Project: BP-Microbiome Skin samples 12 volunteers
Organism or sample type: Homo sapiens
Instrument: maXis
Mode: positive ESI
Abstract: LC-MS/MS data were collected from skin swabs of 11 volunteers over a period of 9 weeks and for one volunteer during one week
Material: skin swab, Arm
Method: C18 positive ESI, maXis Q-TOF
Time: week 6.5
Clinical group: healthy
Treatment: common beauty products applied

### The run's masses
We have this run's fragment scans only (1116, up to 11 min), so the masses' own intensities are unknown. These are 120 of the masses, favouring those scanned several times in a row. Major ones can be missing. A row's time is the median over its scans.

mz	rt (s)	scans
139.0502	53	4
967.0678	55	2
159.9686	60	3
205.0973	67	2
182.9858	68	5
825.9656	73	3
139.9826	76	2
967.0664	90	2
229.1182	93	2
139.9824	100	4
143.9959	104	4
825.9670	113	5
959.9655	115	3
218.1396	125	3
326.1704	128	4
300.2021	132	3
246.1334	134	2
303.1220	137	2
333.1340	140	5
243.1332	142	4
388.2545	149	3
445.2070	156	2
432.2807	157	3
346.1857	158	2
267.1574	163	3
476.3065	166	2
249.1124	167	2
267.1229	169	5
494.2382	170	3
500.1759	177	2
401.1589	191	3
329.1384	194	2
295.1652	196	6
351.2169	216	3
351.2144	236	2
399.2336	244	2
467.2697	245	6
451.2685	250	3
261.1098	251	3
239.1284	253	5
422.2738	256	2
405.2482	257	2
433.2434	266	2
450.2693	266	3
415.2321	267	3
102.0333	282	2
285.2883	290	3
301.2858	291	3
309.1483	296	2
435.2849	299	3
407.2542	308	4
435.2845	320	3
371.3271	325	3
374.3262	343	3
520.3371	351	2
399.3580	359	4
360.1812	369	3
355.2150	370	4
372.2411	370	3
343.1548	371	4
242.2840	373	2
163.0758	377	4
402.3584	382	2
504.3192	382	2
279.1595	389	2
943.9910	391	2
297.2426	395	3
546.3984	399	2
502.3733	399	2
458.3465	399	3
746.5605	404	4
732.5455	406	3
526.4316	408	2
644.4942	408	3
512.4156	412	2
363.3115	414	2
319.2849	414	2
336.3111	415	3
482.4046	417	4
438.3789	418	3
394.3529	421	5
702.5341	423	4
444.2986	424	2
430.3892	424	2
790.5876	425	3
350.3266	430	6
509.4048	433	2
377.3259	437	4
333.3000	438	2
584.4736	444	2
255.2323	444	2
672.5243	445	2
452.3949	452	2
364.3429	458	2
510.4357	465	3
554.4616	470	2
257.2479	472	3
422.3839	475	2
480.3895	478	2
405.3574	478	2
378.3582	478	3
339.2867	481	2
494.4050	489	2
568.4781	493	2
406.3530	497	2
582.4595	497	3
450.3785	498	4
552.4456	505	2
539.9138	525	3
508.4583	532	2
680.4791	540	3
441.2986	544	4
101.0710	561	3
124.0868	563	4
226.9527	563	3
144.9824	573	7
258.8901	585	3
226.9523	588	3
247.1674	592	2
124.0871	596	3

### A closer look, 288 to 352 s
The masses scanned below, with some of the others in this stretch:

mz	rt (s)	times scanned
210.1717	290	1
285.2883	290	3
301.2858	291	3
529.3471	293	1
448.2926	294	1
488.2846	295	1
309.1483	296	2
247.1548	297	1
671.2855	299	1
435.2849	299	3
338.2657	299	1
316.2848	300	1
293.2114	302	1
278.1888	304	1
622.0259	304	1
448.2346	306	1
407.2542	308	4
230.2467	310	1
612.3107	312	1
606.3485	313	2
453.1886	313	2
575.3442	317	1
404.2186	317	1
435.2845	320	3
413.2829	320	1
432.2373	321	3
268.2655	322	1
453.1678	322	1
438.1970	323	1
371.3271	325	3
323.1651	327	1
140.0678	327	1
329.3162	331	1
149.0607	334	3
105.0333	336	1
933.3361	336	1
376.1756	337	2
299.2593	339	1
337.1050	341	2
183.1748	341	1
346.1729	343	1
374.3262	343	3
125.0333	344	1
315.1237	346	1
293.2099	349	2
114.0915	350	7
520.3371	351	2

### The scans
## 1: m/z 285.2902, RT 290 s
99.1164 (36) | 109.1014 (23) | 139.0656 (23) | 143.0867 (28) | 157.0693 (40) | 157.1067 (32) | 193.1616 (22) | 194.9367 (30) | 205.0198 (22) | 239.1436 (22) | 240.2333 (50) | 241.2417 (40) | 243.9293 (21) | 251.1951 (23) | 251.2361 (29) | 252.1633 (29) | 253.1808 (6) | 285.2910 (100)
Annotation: Composition C17H37N2O+; not identified further. A better scan would help confirm this.

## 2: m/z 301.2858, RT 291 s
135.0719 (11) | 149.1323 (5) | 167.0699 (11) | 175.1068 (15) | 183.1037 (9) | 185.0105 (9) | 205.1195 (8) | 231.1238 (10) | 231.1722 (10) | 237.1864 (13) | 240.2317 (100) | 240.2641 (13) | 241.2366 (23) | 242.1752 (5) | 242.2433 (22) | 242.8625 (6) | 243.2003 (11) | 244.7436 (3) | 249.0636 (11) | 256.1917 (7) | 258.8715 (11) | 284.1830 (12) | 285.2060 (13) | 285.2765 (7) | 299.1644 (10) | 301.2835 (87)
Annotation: Best ion formula, uncertain: C17H37N2O2+.

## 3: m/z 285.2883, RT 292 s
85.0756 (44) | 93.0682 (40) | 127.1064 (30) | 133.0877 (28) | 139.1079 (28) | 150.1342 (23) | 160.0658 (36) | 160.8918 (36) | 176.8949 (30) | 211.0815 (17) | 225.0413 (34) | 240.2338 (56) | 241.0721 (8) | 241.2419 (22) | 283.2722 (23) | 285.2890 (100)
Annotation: Composition C17H37N2O+; not identified further. A better scan would help confirm this.

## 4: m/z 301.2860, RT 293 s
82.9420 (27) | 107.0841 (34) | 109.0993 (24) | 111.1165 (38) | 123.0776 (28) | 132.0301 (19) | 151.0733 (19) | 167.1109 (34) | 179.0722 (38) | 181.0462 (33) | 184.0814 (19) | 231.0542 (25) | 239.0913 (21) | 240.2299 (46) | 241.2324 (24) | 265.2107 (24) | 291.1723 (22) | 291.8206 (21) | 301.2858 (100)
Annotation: Best ion formula, uncertain: C17H37N2O2+. A better scan would help confirm this. Some main peaks are unassigned, so the spectrum may be mixed.

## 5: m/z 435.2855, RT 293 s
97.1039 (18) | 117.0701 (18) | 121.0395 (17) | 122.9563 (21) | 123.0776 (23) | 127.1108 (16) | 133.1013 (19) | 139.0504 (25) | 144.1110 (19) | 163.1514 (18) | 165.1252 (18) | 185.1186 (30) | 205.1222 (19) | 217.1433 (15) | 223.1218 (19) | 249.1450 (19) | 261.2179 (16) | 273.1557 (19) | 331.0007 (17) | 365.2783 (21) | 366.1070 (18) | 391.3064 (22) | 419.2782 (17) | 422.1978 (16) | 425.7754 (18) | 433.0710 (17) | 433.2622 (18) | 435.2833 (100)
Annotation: By mass alone: 133.1013 C10H13+, 117.0701 C9H9+.

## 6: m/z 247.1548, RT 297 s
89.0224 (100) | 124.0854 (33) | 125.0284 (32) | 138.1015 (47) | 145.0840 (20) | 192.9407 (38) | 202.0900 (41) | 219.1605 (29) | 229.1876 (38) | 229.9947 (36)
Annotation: Mass differences fit CO to 219.1605. By mass alone: 89.0224 C3H5O3+.

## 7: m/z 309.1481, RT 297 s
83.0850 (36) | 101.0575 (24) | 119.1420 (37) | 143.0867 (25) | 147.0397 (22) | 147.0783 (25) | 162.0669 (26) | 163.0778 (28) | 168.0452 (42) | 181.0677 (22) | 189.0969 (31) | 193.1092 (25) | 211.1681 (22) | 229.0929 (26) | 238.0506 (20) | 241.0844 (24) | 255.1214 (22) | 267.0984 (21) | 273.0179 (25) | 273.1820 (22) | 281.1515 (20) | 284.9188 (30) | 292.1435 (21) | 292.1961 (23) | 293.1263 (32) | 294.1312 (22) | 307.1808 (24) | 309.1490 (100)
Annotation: Best ion formula, uncertain: C20H21O3+. A better scan would help confirm this. Some main peaks are unassigned, so the spectrum may be mixed.

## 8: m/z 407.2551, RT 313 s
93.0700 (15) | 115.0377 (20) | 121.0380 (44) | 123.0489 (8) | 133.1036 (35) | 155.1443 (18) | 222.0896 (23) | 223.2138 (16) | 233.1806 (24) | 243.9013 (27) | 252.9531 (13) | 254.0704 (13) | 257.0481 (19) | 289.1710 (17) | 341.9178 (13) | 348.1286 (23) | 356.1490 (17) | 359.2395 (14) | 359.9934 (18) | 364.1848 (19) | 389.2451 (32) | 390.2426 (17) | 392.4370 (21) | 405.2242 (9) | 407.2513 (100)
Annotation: Mass differences fit H2O to 389.2451. By mass alone: 155.1443 C10H19O+, 93.0700 C7H9+.

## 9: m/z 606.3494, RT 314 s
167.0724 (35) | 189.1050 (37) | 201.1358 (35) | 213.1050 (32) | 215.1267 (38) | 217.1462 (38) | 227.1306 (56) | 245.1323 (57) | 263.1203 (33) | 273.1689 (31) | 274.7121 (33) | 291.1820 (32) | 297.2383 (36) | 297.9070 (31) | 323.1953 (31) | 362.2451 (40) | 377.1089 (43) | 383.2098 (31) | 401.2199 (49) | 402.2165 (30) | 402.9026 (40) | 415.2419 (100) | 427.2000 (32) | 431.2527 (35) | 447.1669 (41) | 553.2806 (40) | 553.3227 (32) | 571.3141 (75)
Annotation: Composition C29H52NO12+; not identified further. A better scan would help confirm this. Confidence 0.96.
Annotated peaks: m/z 215.1267 C11H19O4+; m/z 245.1323 C19H17+; m/z 273.1689 C14H25O5+; m/z 377.1089 C15H21O11+; m/z 401.2199 C20H33O8+; m/z 553.3227 C26H49O12+ (loss of C3H3N); m/z 571.3141 C29H47O11+ (loss of H2O + NH3)

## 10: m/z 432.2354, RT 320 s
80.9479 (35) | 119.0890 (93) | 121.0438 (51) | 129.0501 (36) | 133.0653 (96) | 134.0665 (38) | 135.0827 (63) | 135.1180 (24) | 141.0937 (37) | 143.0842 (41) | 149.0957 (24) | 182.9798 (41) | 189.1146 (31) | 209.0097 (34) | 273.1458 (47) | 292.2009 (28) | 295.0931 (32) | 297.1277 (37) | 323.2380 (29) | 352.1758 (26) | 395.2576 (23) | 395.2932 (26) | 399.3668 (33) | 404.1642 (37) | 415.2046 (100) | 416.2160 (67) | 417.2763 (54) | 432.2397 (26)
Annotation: Composition C24H34NO6+; not identified further. A better scan would help confirm this.

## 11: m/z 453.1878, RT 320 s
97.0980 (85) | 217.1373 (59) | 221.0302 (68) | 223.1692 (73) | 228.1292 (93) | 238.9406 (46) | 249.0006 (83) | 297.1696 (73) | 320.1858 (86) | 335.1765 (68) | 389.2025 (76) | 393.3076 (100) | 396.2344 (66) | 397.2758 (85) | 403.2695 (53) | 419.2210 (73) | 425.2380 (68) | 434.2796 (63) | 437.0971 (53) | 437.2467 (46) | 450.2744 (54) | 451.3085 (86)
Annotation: Best ion formula, uncertain: C24H30NaO7+. This ion alone may not settle the call. Some main peaks are unassigned, so the spectrum may be mixed.

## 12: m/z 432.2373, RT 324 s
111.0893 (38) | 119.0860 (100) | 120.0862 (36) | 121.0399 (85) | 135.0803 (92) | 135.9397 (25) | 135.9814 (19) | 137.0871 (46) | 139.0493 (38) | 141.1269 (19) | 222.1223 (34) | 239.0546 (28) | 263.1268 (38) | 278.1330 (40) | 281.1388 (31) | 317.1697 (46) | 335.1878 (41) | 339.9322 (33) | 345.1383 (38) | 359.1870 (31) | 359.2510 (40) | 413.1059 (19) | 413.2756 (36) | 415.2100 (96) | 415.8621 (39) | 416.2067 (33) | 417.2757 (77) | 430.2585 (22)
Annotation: Composition C24H34NO6+; not identified further. A better scan would help confirm this. Some main peaks are unassigned, so the spectrum may be mixed.

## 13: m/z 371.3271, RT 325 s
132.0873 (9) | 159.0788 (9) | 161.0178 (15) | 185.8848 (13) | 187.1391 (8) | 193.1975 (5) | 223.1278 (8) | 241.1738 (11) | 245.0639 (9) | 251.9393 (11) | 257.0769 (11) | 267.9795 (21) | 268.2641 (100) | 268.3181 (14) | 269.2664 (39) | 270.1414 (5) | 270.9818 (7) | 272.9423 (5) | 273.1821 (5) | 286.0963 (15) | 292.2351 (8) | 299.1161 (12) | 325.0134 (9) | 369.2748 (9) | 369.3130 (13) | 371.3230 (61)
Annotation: Best ion formula, uncertain: C21H43N2O3+. A better scan would help confirm this.

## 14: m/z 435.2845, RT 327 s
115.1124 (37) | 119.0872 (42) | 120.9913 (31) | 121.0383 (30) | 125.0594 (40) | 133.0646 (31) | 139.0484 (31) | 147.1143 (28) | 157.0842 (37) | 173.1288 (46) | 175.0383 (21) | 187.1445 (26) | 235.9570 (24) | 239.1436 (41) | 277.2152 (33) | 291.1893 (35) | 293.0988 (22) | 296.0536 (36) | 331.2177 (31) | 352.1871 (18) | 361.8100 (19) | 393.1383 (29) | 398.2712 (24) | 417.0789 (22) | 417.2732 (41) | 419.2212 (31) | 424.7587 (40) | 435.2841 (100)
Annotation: Best ion formula, uncertain: C24H39N2O5+. A better scan would help confirm this. Confidence 0.71.
Annotated peaks: m/z 115.1124 C7H15O+; m/z 121.0383 C6H5N2O+; m/z 125.0594 C7H9O2+; m/z 133.0646 C9H9O+; m/z 173.1288 C8H17N2O2+; m/z 175.0383 C10H7O3+; m/z 187.1445 C9H19N2O2+; m/z 239.1436 C17H19O+; m/z 277.2152 C18H29O2+; m/z 291.1893 C13H27N2O5+; m/z 331.2177 C23H27N2+; m/z 417.2732 C24H37N2O4+ (loss of H2O); m/z 435.2841 C24H39N2O5+ (precursor)

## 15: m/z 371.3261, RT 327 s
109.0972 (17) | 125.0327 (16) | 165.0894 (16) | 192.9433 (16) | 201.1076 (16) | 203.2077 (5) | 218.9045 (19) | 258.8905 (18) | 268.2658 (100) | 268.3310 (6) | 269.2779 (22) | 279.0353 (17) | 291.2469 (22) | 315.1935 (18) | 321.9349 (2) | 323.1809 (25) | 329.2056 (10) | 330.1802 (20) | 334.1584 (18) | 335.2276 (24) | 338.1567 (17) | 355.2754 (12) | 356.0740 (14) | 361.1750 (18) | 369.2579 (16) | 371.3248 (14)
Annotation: Best ion formula, uncertain: C21H43N2O3+. A better scan would help confirm this. Some main peaks are unassigned, so the spectrum may be mixed.

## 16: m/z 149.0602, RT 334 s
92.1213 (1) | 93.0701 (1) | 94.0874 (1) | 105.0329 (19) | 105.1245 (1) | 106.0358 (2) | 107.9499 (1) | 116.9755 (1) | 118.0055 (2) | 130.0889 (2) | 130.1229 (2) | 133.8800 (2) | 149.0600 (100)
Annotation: Ion C9H9O2+, likely [M+H]+ of C9H8O2; structure open. Confidence 0.91.
Annotated peaks: m/z 93.0701 C7H9+ (loss of C2O2); m/z 105.0329 C7H5O+ (loss of C2H4O); m/z 149.0600 C9H9O2+ (precursor)
Chance of each structure for C9H8O2 [M+H]+: Cinnamic acid, O=C(O)C=Cc1ccccc1 (0.22); Vinyl benzoate, C=COC(=O)c1ccccc1 (0.15); none of these (0.63)

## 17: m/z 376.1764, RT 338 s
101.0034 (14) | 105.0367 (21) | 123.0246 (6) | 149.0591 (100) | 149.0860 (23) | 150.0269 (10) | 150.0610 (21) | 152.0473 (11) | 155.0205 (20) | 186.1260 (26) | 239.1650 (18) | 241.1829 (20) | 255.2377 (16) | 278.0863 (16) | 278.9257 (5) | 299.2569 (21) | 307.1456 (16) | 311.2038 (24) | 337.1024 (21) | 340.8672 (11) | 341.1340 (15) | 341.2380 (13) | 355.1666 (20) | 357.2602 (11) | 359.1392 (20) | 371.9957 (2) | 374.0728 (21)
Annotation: Best ion formula, uncertain: C20H26NO6+.

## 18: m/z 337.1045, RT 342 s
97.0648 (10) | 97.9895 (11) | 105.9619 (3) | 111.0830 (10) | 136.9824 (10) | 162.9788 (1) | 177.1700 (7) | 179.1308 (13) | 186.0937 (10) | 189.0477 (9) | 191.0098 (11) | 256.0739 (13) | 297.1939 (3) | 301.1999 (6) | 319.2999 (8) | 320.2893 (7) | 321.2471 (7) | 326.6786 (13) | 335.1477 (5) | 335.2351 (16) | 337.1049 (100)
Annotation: Best ion formula, uncertain: C18H18NaO5+. This ion alone may not settle the call.

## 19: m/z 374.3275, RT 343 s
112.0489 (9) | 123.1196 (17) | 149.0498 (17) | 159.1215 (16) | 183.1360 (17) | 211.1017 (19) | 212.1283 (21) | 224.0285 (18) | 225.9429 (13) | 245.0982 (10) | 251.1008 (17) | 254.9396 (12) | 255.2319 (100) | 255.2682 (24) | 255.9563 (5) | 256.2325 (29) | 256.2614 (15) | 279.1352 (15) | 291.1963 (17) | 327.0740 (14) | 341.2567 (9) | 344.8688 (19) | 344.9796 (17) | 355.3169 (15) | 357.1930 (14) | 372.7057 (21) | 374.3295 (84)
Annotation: Best ion formula, uncertain: C21H44NO4+. A better scan would help confirm this. Some main peaks are unassigned, so the spectrum may be mixed.

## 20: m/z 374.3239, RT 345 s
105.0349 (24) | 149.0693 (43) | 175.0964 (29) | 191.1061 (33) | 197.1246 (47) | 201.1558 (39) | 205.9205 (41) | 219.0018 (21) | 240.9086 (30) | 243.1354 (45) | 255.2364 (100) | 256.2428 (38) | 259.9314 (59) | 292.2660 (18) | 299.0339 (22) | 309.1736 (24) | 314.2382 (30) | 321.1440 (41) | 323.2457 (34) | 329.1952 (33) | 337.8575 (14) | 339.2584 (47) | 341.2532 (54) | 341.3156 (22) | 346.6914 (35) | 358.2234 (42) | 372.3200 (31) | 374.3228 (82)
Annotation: Best ion formula, uncertain: C21H44NO4+. A better scan would help confirm this. Some main peaks are unassigned, so the spectrum may be mixed.

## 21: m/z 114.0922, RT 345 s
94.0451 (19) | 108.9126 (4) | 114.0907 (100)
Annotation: Composition C6H12NO+; not identified further. A better scan would help confirm this.

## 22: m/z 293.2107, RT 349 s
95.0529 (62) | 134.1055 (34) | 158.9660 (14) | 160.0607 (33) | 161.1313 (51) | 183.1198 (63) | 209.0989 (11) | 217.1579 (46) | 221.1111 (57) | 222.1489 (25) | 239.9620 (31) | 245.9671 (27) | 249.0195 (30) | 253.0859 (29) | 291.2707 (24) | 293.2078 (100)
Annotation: Best ion formula, uncertain: C16H30NaO3+. This ion alone may not settle the call. Some main peaks are unassigned, so the spectrum may be mixed.

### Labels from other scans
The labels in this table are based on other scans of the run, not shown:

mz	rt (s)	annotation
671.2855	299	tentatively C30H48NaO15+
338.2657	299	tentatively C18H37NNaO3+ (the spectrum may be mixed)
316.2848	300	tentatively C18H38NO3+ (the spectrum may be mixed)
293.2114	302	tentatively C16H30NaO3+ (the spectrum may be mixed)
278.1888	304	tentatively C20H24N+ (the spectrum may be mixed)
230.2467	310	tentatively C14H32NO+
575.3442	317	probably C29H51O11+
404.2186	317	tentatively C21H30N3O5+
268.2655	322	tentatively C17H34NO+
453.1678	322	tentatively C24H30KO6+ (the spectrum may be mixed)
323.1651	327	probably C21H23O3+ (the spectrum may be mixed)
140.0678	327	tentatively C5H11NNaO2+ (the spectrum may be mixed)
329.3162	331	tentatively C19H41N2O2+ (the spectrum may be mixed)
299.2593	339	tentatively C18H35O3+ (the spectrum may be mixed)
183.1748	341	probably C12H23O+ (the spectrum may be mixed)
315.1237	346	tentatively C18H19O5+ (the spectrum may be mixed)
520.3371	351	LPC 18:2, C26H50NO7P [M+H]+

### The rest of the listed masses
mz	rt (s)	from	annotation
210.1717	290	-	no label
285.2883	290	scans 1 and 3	probably C17H37N2O+
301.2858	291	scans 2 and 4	tentatively C17H37N2O2+
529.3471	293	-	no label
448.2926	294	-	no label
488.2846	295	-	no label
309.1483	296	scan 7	tentatively C20H21O3+ (the spectrum may be mixed)
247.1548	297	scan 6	no label
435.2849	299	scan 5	no label
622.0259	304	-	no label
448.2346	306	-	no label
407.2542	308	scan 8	no label
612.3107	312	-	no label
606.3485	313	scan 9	probably C29H52NO12+
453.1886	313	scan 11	tentatively C24H30NaO7+ (the spectrum may be mixed)
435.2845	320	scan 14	tentatively C24H39N2O5+
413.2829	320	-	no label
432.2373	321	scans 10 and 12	probably C24H34NO6+
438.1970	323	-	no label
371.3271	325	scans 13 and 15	tentatively C21H43N2O3+
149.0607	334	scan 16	probably C9H8O2 [M+H]+
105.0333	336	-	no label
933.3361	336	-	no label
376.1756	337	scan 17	tentatively C20H26NO6+
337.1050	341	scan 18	tentatively C18H18NaO5+
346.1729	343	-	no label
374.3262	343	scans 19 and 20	tentatively C21H44NO4+ (the spectrum may be mixed)
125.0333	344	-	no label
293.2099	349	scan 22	tentatively C16H30NaO3+ (the spectrum may be mixed)
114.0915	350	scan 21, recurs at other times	probably C6H12NO+ (perhaps background, or a peak's tail)